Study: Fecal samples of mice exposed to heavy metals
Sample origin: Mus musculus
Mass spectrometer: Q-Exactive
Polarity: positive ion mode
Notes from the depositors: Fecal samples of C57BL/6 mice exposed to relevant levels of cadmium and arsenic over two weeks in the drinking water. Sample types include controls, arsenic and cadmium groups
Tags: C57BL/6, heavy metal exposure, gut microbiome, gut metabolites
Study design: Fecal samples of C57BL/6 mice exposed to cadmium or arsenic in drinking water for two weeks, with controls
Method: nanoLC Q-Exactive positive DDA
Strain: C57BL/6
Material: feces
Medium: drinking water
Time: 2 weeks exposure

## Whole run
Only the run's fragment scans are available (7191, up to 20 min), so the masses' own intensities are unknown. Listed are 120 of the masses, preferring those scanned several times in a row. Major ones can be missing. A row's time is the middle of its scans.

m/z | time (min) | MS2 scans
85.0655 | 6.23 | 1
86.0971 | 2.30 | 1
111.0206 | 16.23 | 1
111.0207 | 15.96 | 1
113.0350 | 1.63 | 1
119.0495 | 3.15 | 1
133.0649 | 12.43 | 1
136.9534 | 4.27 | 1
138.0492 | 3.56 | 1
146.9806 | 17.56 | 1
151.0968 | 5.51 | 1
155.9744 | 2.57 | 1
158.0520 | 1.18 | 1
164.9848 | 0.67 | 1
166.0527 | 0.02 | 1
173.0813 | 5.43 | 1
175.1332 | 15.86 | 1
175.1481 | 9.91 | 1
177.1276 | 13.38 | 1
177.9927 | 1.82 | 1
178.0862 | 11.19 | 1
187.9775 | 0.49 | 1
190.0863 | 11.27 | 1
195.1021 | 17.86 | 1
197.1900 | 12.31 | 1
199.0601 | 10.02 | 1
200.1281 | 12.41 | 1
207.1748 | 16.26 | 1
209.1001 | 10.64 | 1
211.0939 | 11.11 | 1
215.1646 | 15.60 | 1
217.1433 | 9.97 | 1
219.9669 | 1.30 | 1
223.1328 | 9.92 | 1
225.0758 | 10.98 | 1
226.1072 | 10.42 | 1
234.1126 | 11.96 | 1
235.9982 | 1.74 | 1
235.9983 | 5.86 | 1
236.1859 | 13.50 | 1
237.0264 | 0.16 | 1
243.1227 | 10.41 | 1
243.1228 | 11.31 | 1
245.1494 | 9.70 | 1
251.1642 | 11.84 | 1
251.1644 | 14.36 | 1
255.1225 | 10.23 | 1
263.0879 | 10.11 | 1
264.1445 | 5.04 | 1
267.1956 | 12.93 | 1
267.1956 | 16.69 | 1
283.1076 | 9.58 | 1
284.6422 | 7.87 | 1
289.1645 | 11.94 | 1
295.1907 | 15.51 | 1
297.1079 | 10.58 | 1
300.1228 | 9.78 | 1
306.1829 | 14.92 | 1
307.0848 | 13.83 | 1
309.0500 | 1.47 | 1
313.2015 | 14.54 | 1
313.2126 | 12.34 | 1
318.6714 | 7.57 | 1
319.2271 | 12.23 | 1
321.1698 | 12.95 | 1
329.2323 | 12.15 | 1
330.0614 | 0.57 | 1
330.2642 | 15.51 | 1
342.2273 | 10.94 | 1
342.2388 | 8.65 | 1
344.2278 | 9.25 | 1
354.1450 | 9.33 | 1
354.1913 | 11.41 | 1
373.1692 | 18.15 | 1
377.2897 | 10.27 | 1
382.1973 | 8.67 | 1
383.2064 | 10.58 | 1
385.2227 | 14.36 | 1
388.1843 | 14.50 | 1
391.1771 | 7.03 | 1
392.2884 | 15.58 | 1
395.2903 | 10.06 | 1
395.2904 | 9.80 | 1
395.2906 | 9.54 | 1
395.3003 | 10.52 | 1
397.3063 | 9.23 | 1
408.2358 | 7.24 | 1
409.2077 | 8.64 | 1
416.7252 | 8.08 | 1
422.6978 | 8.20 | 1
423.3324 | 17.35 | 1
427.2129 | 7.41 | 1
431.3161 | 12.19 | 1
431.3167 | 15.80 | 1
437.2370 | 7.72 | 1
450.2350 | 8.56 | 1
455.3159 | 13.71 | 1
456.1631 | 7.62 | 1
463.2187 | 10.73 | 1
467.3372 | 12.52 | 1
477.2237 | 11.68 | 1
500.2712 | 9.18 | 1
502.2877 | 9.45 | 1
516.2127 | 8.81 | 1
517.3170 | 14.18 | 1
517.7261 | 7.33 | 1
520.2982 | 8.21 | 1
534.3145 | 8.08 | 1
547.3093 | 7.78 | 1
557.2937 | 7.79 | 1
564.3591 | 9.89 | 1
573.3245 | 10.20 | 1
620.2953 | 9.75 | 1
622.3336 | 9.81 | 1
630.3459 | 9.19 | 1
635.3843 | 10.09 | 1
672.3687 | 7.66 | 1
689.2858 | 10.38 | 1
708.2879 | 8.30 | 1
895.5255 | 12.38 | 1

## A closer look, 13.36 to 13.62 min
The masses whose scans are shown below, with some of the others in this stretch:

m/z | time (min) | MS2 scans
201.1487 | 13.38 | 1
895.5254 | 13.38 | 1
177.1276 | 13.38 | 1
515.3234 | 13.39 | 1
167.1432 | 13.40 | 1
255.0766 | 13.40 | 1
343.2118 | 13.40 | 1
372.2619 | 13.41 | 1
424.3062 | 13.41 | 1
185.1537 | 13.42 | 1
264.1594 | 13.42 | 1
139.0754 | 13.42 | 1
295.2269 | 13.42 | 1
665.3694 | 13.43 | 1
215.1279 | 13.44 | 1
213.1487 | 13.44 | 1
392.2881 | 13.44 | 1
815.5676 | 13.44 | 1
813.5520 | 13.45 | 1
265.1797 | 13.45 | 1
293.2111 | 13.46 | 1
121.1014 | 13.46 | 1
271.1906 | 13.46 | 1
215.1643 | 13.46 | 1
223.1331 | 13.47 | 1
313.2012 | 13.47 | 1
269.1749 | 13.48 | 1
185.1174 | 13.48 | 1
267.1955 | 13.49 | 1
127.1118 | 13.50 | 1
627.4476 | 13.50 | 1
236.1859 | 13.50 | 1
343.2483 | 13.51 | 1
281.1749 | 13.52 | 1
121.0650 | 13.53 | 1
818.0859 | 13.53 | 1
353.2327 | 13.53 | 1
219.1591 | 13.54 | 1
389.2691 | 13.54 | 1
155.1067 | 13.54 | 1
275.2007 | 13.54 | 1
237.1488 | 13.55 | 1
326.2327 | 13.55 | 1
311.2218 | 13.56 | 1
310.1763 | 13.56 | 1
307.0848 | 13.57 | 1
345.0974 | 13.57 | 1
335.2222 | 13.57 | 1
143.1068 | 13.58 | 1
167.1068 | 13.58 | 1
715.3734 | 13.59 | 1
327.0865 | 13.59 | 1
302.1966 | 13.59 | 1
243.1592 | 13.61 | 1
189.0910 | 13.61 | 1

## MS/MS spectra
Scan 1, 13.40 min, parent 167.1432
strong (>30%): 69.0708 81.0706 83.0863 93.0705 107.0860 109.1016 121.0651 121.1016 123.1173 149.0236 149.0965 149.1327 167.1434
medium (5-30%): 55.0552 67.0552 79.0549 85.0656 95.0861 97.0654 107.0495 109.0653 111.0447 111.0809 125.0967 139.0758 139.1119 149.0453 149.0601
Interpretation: The ion is C11H19O+.
Assigned peaks: 55.0552 C4H7+; 67.0552 C5H7+; 69.0708 C5H9+; 79.0549 C6H7+; 81.0706 C6H9+; 83.0863 C6H11+; 85.0656 C5H9O+; 93.0705 C7H9+; 95.0861 C7H11+; 97.0654 C6H9O+; 107.0860 C8H11+; 109.0653 C7H9O+; 109.1016 C8H13+; 111.0809 C7H11O+; 121.1016 C9H13+; 123.1173 C9H15+; 125.0967 C8H13O+; 139.1119 C9H15O+; 149.1327 C11H17+; 167.1434 precursor

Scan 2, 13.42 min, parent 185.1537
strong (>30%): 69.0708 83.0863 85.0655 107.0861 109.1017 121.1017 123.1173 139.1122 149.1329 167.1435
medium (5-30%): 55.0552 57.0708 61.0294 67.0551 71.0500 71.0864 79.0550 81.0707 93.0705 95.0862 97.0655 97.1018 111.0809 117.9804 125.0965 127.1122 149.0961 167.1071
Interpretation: Likely formula C11H20O2 ([M+H]+, ion C11H21O2+).
Assigned peaks: 55.0552 C4H7+; 57.0708 C4H9+; 61.0294 C2H5O2+; 67.0551 C5H7+; 69.0708 C5H9+; 71.0500 C4H7O+; 71.0864 C5H11+; 79.0550 C6H7+; 81.0707 C6H9+; 83.0863 C6H11+; 85.0655 C5H9O+; 93.0705 C7H9+; 95.0862 C7H11+; 97.0655 C6H9O+; 97.1018 C7H13+; 107.0861 C8H11+; 109.1017 C8H13+; 111.0809 C7H11O+; 121.1017 C9H13+; 123.1173 C9H15+; 125.0965 C8H13O+; 127.1122 C8H15O+; 139.1122 C9H15O+; 149.1329 C11H17+; 167.1435 C11H19O+

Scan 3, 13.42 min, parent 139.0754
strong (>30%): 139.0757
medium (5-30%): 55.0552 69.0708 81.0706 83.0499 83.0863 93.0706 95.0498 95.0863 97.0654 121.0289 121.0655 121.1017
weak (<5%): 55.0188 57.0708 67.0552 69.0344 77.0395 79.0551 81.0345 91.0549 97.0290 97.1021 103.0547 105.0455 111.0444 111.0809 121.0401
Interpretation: The ion is C8H11O2+.
Assigned peaks: 55.0188 C3H3O+; 55.0552 C4H7+; 57.0708 C4H9+; 67.0552 C5H7+; 69.0344 C4H5O+; 69.0708 C5H9+; 77.0395 C6H5+; 79.0551 C6H7+; 81.0345 C5H5O+; 81.0706 C6H9+; 83.0499 C5H7O+; 83.0863 C6H11+; 91.0549 C7H7+; 93.0706 C7H9+; 95.0498 C6H7O+; 95.0863 C7H11+; 97.0290 C5H5O2+; 97.0654 C6H9O+; 103.0547 C8H7+; 111.0444 C6H7O2+; 111.0809 C7H11O+; 121.0655 C8H9O+; 139.0757 precursor

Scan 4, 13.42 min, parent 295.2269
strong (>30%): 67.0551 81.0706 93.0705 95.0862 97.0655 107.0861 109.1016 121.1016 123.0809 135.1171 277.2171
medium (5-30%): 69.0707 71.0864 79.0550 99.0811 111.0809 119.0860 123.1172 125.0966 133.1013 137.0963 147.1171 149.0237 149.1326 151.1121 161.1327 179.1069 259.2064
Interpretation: Likely formula C18H30O3 ([M+H]+, ion C18H31O3+).
Assigned peaks: 67.0551 C5H7+; 69.0707 C5H9+; 71.0864 C5H11+; 79.0550 C6H7+; 81.0706 C6H9+; 93.0705 C7H9+; 95.0862 C7H11+; 97.0655 C6H9O+; 99.0811 C6H11O+; 107.0861 C8H11+; 109.1016 C8H13+; 111.0809 C7H11O+; 119.0860 C9H11+; 121.1016 C9H13+; 123.0809 C8H11O+; 123.1172 C9H15+; 125.0966 C8H13O+; 133.1013 C10H13+; 135.1171 C10H15+; 137.0963 C9H13O+; 147.1171 C11H15+; 149.1326 C11H17+; 151.1121 C10H15O+; 161.1327 C12H17+; 179.1069 C11H15O2+; 259.2064 C18H27O+; 277.2171 C18H29O2+

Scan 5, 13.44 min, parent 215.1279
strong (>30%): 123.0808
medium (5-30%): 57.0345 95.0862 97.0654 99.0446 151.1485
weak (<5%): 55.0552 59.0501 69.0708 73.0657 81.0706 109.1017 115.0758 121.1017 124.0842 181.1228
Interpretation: Likely formula C11H18O4 ([M+H]+, ion C11H19O4+).
Assigned peaks: 57.0345 C3H5O+; 69.0708 C5H9+; 95.0862 C7H11+; 97.0654 C6H9O+; 99.0446 C5H7O2+; 109.1017 C8H13+; 123.0808 C8H11O+

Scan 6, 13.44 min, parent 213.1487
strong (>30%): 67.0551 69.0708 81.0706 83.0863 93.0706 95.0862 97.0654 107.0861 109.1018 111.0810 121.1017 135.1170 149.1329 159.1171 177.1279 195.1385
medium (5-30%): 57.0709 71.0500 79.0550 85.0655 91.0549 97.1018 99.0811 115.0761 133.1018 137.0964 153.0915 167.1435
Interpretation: The ion is C12H21O3+.
Assigned peaks: 57.0709 C4H9+; 67.0551 C5H7+; 69.0708 C5H9+; 71.0500 C4H7O+; 79.0550 C6H7+; 81.0706 C6H9+; 83.0863 C6H11+; 85.0655 C5H9O+; 91.0549 C7H7+; 93.0706 C7H9+; 95.0862 C7H11+; 97.0654 C6H9O+; 97.1018 C7H13+; 99.0811 C6H11O+; 107.0861 C8H11+; 109.1018 C8H13+; 111.0810 C7H11O+; 115.0761 C6H11O2+; 121.1017 C9H13+; 133.1018 C10H13+; 135.1170 C10H15+; 137.0964 C9H13O+; 149.1329 C11H17+; 153.0915 C9H13O2+; 159.1171 C12H15+; 167.1435 C11H19O+; 177.1279 C12H17O+; 195.1385 C12H19O2+

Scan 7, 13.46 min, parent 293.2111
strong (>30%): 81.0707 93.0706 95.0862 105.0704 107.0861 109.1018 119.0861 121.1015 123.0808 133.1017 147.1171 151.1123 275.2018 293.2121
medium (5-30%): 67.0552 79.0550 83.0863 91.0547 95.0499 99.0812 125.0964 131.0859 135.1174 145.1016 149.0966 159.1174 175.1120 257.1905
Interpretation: The ion is C18H29O3+. Likely class: Fatty Acyls.
Assigned peaks: 67.0552 C5H7+; 79.0550 C6H7+; 81.0707 C6H9+; 83.0863 C6H11+; 91.0547 C7H7+; 93.0706 C7H9+; 95.0499 C6H7O+; 95.0862 C7H11+; 99.0812 C6H11O+; 105.0704 C8H9+; 107.0861 C8H11+; 109.1018 C8H13+; 119.0861 C9H11+; 121.1015 C9H13+; 123.0808 C8H11O+; 125.0964 C8H13O+; 131.0859 C10H11+; 133.1017 C10H13+; 135.1174 C10H15+; 145.1016 C11H13+; 147.1171 C11H15+; 149.0966 C10H13O+; 151.1123 C10H15O+; 159.1174 C12H15+; 175.1120 C12H15O+; 257.1905 C18H25O+; 275.2018 C18H27O2+; 293.2121 precursor

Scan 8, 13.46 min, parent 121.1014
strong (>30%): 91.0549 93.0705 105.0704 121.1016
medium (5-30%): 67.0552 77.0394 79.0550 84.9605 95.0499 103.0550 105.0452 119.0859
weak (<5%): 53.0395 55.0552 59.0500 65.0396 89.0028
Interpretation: The ion is C9H13+.
Assigned peaks: 67.0552 C5H7+; 77.0394 C6H5+; 79.0550 C6H7+; 91.0549 C7H7+; 93.0705 C7H9+; 105.0704 C8H9+; 121.1016 precursor
Candidates for C9H14O [M+H-H2O]+, with the chance of each: 2-methylocta-3,5,7-trien-2-ol, C=CC=CC=CC(C)(C)O, p=0.13; nona-3,5,7-trien-2-ol, CC=CC=CC=CC(C)O, p=0.09; 2,6-dimethylhept-5-en-3-yn-2-ol, CC(C)=CC#CC(C)(C)O, p=0.04; none of these, p=0.74

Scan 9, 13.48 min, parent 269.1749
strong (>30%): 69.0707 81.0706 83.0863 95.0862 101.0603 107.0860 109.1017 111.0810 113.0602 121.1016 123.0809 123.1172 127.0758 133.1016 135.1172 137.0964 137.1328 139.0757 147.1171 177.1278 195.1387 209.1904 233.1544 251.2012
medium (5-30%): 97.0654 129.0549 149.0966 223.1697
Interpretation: The ion is C15H25O4+.
Assigned peaks: 69.0707 C5H9+; 81.0706 C6H9+; 83.0863 C6H11+; 95.0862 C7H11+; 97.0654 C6H9O+; 101.0603 C5H9O2+; 107.0860 C8H11+; 109.1017 C8H13+; 111.0810 C7H11O+; 113.0602 C6H9O2+; 121.1016 C9H13+; 123.0809 C8H11O+; 123.1172 C9H15+; 127.0758 C7H11O2+; 129.0549 C6H9O3+; 133.1016 C10H13+; 135.1172 C10H15+; 137.0964 C9H13O+; 137.1328 C10H17+; 139.0757 C8H11O2+; 147.1171 C11H15+; 149.0966 C10H13O+; 177.1278 C12H17O+; 195.1387 C12H19O2+; 223.1697 C14H23O2+; 233.1544 C15H21O2+

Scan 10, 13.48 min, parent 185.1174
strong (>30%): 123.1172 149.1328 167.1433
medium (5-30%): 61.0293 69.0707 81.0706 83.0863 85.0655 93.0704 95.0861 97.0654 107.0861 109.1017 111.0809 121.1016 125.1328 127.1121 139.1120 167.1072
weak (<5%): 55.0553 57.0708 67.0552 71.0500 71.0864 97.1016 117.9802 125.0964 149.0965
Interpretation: The ion is C10H17O3+.
Assigned peaks: 57.0708 C4H9+; 61.0293 C2H5O2+; 67.0552 C5H7+; 69.0707 C5H9+; 71.0500 C4H7O+; 81.0706 C6H9+; 83.0863 C6H11+; 85.0655 C5H9O+; 93.0704 C7H9+; 95.0861 C7H11+; 97.0654 C6H9O+; 107.0861 C8H11+; 109.1017 C8H13+; 111.0809 C7H11O+; 121.1016 C9H13+; 123.1172 C9H15+; 125.0964 C8H13O+; 127.1121 C8H15O+; 139.1120 C9H15O+; 167.1072 C10H15O2+

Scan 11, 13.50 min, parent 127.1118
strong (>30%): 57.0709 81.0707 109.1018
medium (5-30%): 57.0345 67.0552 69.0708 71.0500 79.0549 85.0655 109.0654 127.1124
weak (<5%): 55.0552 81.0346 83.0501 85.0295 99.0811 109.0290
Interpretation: The ion is C8H15O+.
Assigned peaks: 57.0345 C3H5O+; 57.0709 C4H9+; 67.0552 C5H7+; 69.0708 C5H9+; 71.0500 C4H7O+; 79.0549 C6H7+; 81.0707 C6H9+; 85.0655 C5H9O+; 109.1018 C8H13+; 127.1124 precursor

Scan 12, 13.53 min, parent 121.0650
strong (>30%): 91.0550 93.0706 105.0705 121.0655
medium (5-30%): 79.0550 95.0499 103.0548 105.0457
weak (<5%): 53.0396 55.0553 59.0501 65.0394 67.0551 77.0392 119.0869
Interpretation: The ion is C8H9O+. Likely class: Benzene and substituted derivatives.
Assigned peaks: 65.0394 C5H5+; 67.0551 C5H7+; 77.0392 C6H5+; 79.0550 C6H7+; 91.0550 C7H7+; 93.0706 C7H9+; 95.0499 C6H7O+; 103.0548 C8H7+; 121.0655 precursor

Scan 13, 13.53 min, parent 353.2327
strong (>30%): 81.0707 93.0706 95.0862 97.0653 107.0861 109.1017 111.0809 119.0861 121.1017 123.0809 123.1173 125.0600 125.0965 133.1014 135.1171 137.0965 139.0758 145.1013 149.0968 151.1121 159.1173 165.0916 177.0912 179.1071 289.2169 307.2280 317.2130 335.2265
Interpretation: The ion is C20H33O5+.
Assigned peaks: 81.0707 C6H9+; 93.0706 C7H9+; 95.0862 C7H11+; 97.0653 C6H9O+; 107.0861 C8H11+; 109.1017 C8H13+; 111.0809 C7H11O+; 119.0861 C9H11+; 121.1017 C9H13+; 123.0809 C8H11O+; 123.1173 C9H15+; 125.0600 C7H9O2+; 125.0965 C8H13O+; 133.1014 C10H13+; 135.1171 C10H15+; 137.0965 C9H13O+; 139.0758 C8H11O2+; 145.1013 C11H13+; 149.0968 C10H13O+; 151.1121 C10H15O+; 159.1173 C12H15+; 165.0916 C10H13O2+; 177.0912 C11H13O2+; 179.1071 C11H15O2+; 289.2169 C19H29O2+; 307.2280 C19H31O3+; 317.2130 C20H29O3+

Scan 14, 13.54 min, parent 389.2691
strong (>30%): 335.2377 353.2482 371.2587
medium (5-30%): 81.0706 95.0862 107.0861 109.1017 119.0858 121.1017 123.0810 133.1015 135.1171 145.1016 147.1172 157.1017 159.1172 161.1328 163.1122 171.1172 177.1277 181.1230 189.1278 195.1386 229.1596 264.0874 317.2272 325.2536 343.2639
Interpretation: The ion is C24H37O4+. Likely class: Steroids and steroid derivatives.
Assigned peaks: 81.0706 C6H9+; 95.0862 C7H11+; 107.0861 C8H11+; 109.1017 C8H13+; 119.0858 C9H11+; 121.1017 C9H13+; 123.0810 C8H11O+; 133.1015 C10H13+; 135.1171 C10H15+; 145.1016 C11H13+; 147.1172 C11H15+; 157.1017 C12H13+; 159.1172 C12H15+; 161.1328 C12H17+; 163.1122 C11H15O+; 171.1172 C13H15+; 177.1277 C12H17O+; 181.1230 C11H17O2+; 189.1278 C13H17O+; 195.1386 C12H19O2+; 229.1596 C16H21O+; 317.2272 C24H29+; 325.2536 C23H33O+; 335.2377 C24H31O+; 343.2639 C23H35O2+; 353.2482 C24H33O2+; 371.2587 C24H35O3+

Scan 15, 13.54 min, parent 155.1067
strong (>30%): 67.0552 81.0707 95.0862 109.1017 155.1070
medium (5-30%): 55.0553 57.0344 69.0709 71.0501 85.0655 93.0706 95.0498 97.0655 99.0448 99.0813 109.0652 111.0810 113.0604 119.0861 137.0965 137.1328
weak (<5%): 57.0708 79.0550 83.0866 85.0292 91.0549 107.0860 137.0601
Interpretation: Likely formula C9H14O2 ([M+H]+, ion C9H15O2+).
Assigned peaks: 55.0553 C4H7+; 57.0344 C3H5O+; 67.0552 C5H7+; 69.0709 C5H9+; 71.0501 C4H7O+; 81.0707 C6H9+; 83.0866 C6H11+; 85.0655 C5H9O+; 93.0706 C7H9+; 95.0498 C6H7O+; 95.0862 C7H11+; 97.0655 C6H9O+; 99.0448 C5H7O2+; 99.0813 C6H11O+; 109.0652 C7H9O+; 109.1017 C8H13+; 111.0810 C7H11O+; 113.0604 C6H9O2+; 119.0861 C9H11+; 137.0965 C9H13O+; 155.1070 precursor
Candidates for C9H14O2 [M+H]+, with the chance of each: 5-pent-1-enyloxolan-2-one, CCCC=CC1CCC(=O)O1, p=0.21; none of these, p=0.79

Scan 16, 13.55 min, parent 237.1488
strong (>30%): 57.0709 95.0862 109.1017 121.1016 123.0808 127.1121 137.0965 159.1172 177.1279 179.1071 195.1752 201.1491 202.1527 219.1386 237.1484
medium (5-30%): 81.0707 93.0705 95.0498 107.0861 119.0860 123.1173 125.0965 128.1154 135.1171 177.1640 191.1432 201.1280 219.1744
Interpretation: The ion is C14H21O3+.
Assigned peaks: 57.0709 C4H9+; 81.0707 C6H9+; 93.0705 C7H9+; 95.0498 C6H7O+; 95.0862 C7H11+; 107.0861 C8H11+; 109.1017 C8H13+; 119.0860 C9H11+; 121.1016 C9H13+; 123.0808 C8H11O+; 123.1173 C9H15+; 125.0965 C8H13O+; 127.1121 C8H15O+; 135.1171 C10H15+; 137.0965 C9H13O+; 159.1172 C12H15+; 177.1279 C12H17O+; 179.1071 C11H15O2+; 191.1432 C13H19O+; 201.1280 C14H17O+; 219.1386 C14H19O2+; 237.1484 precursor

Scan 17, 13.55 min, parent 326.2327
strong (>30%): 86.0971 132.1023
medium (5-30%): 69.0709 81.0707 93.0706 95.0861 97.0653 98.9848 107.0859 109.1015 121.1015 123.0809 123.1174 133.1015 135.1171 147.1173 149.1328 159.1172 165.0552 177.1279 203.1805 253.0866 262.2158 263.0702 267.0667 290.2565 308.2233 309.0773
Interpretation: The ion is C18H32NO4+. Likely class: Carboxylic acids and derivatives.
Assigned peaks: 69.0709 C5H9+; 81.0707 C6H9+; 86.0971 C5H12N+; 93.0706 C7H9+; 95.0861 C7H11+; 97.0653 C6H9O+; 107.0859 C8H11+; 109.1015 C8H13+; 121.1015 C9H13+; 123.0809 C8H11O+; 123.1174 C9H15+; 132.1023 C6H14NO2+; 133.1015 C10H13+; 135.1171 C10H15+; 147.1173 C11H15+; 149.1328 C11H17+; 159.1172 C12H15+; 165.0552 C9H9O3+; 177.1279 C12H17O+; 203.1805 C15H23+; 308.2233 C18H30NO3+
Candidates for C18H31NO4 [M+H]+, with the chance of each: N-<9,10-dihydrojasmonoyl>-(S)-isoleucine, CCCCCC1C(=O)CCC1CC(=O)NC(C(=O)O)C(C)CC, p=0.21; none of these, p=0.79

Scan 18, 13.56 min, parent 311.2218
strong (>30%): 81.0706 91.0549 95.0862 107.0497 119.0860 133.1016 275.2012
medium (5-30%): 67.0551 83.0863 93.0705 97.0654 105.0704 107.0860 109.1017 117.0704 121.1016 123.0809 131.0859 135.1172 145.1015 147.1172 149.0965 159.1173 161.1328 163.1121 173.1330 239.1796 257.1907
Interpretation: The ion is C18H31O4+. Likely class: Fatty Acyls.
Assigned peaks: 67.0551 C5H7+; 81.0706 C6H9+; 83.0863 C6H11+; 91.0549 C7H7+; 93.0705 C7H9+; 95.0862 C7H11+; 97.0654 C6H9O+; 105.0704 C8H9+; 107.0497 C7H7O+; 107.0860 C8H11+; 109.1017 C8H13+; 117.0704 C9H9+; 119.0860 C9H11+; 121.1016 C9H13+; 123.0809 C8H11O+; 131.0859 C10H11+; 133.1016 C10H13+; 135.1172 C10H15+; 145.1015 C11H13+; 147.1172 C11H15+; 149.0965 C10H13O+; 159.1173 C12H15+; 161.1328 C12H17+; 163.1121 C11H15O+; 239.1796 C18H23+; 257.1907 C18H25O+; 275.2012 C18H27O2+

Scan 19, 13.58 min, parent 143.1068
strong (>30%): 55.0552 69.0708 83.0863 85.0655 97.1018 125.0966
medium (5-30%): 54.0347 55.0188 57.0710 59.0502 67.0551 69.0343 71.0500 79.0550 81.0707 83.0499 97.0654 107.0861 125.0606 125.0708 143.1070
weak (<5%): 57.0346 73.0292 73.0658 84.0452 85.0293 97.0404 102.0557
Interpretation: Likely formula C8H14O2 ([M+H]+, ion C8H15O2+).
Assigned peaks: 55.0188 C3H3O+; 55.0552 C4H7+; 57.0710 C4H9+; 59.0502 C3H7O+; 67.0551 C5H7+; 69.0343 C4H5O+; 69.0708 C5H9+; 71.0500 C4H7O+; 73.0658 C4H9O+; 79.0550 C6H7+; 81.0707 C6H9+; 83.0499 C5H7O+; 83.0863 C6H11+; 85.0655 C5H9O+; 97.0654 C6H9O+; 97.1018 C7H13+; 107.0861 C8H11+; 125.0966 C8H13O+; 143.1070 precursor

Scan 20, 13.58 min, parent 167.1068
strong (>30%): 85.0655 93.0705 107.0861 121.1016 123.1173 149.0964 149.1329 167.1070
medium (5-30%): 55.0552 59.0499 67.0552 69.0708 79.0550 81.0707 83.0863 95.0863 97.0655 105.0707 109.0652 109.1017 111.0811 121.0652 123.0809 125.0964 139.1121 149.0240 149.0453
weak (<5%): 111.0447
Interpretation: The ion is C10H15O2+.
Assigned peaks: 55.0552 C4H7+; 59.0499 C3H7O+; 67.0552 C5H7+; 69.0708 C5H9+; 79.0550 C6H7+; 81.0707 C6H9+; 83.0863 C6H11+; 85.0655 C5H9O+; 93.0705 C7H9+; 95.0863 C7H11+; 97.0655 C6H9O+; 105.0707 C8H9+; 107.0861 C8H11+; 109.0652 C7H9O+; 109.1017 C8H13+; 111.0447 C6H7O2+; 111.0811 C7H11O+; 121.0652 C8H9O+; 121.1016 C9H13+; 123.0809 C8H11O+; 123.1173 C9H15+; 125.0964 C8H13O+; 139.1121 C9H15O+; 149.0964 C10H13O+; 167.1070 precursor

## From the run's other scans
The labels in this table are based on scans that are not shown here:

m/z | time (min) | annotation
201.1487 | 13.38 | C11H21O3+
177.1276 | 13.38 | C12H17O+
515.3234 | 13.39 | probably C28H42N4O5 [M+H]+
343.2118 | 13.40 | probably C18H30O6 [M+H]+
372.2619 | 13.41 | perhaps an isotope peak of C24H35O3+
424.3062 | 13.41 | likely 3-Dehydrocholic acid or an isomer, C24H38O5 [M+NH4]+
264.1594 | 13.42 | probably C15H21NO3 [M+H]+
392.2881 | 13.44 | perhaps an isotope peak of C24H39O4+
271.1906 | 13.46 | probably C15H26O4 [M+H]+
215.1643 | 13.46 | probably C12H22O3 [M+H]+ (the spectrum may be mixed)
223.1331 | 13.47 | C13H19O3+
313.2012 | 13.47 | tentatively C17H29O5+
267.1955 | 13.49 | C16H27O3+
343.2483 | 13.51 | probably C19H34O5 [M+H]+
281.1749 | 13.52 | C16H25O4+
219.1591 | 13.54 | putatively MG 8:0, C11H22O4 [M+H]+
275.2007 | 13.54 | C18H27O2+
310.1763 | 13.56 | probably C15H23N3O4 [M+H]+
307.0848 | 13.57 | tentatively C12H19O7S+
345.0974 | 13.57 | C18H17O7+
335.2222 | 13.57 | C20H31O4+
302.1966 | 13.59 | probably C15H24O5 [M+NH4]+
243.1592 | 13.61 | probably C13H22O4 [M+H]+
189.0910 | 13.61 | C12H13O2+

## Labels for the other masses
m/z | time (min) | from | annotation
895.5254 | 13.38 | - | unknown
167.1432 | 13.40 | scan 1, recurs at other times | C11H19O+ (perhaps background, or a peak's tail)
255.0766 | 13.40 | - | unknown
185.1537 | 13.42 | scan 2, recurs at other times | probably C11H20O2 [M+H]+ (perhaps background, or a peak's tail)
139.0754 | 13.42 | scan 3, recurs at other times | C8H11O2+ (perhaps background, or a peak's tail)
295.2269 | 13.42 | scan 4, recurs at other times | probably C18H30O3 [M+H]+ (perhaps background, or a peak's tail)
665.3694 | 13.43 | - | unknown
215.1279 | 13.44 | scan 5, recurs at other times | probably C11H18O4 [M+H]+ (perhaps background, or a peak's tail)
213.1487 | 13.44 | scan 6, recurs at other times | C12H21O3+ (perhaps background, or a peak's tail)
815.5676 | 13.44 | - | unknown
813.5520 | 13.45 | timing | probably [2M+H]+ of the molecule that gives 424.3062 (likely 3-Dehydrocholic acid or an isomer)
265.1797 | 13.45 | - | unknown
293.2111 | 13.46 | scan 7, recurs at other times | C18H29O3+ (perhaps background, or a peak's tail)
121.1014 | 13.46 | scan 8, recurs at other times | C9H13+ (perhaps background, or a peak's tail)
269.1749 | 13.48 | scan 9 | C15H25O4+
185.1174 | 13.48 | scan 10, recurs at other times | C10H17O3+ (perhaps background, or a peak's tail)
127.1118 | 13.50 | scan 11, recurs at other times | C8H15O+ (perhaps background, or a peak's tail)
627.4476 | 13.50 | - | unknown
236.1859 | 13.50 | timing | probably [M+NH4]+ of the molecule that gives 219.1591 (putatively MG 8:0)
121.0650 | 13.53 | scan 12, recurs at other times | C8H9O+ (perhaps background, or a peak's tail)
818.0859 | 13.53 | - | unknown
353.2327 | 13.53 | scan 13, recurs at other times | C20H33O5+ (perhaps background, or a peak's tail)
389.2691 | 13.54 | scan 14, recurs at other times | C24H37O4+ (perhaps background, or a peak's tail)
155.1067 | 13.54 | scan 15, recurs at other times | probably C9H14O2 [M+H]+ (perhaps background, or a peak's tail)
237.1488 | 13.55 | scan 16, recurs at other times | C14H21O3+ (perhaps background, or a peak's tail)
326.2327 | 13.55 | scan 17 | C18H32NO4+
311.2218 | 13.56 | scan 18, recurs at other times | C18H31O4+ (perhaps background, or a peak's tail)
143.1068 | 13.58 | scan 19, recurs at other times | probably C8H14O2 [M+H]+ (perhaps background, or a peak's tail)
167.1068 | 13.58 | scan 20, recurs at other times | C10H15O2+ (perhaps background, or a peak's tail)
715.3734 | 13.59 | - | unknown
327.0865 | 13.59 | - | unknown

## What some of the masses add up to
- At 13.41 min, 2 masses probably come from one molecule, likely 3-Dehydrocholic acid or an isomer (C24H38O5): 424.3062 [M+NH4]+ and 813.5520 [2M+H]+.
- At 13.54 min, 2 masses probably come from one molecule, putatively MG 8:0 (C11H22O4): 219.1591 [M+H]+ and 236.1859 [M+NH4]+.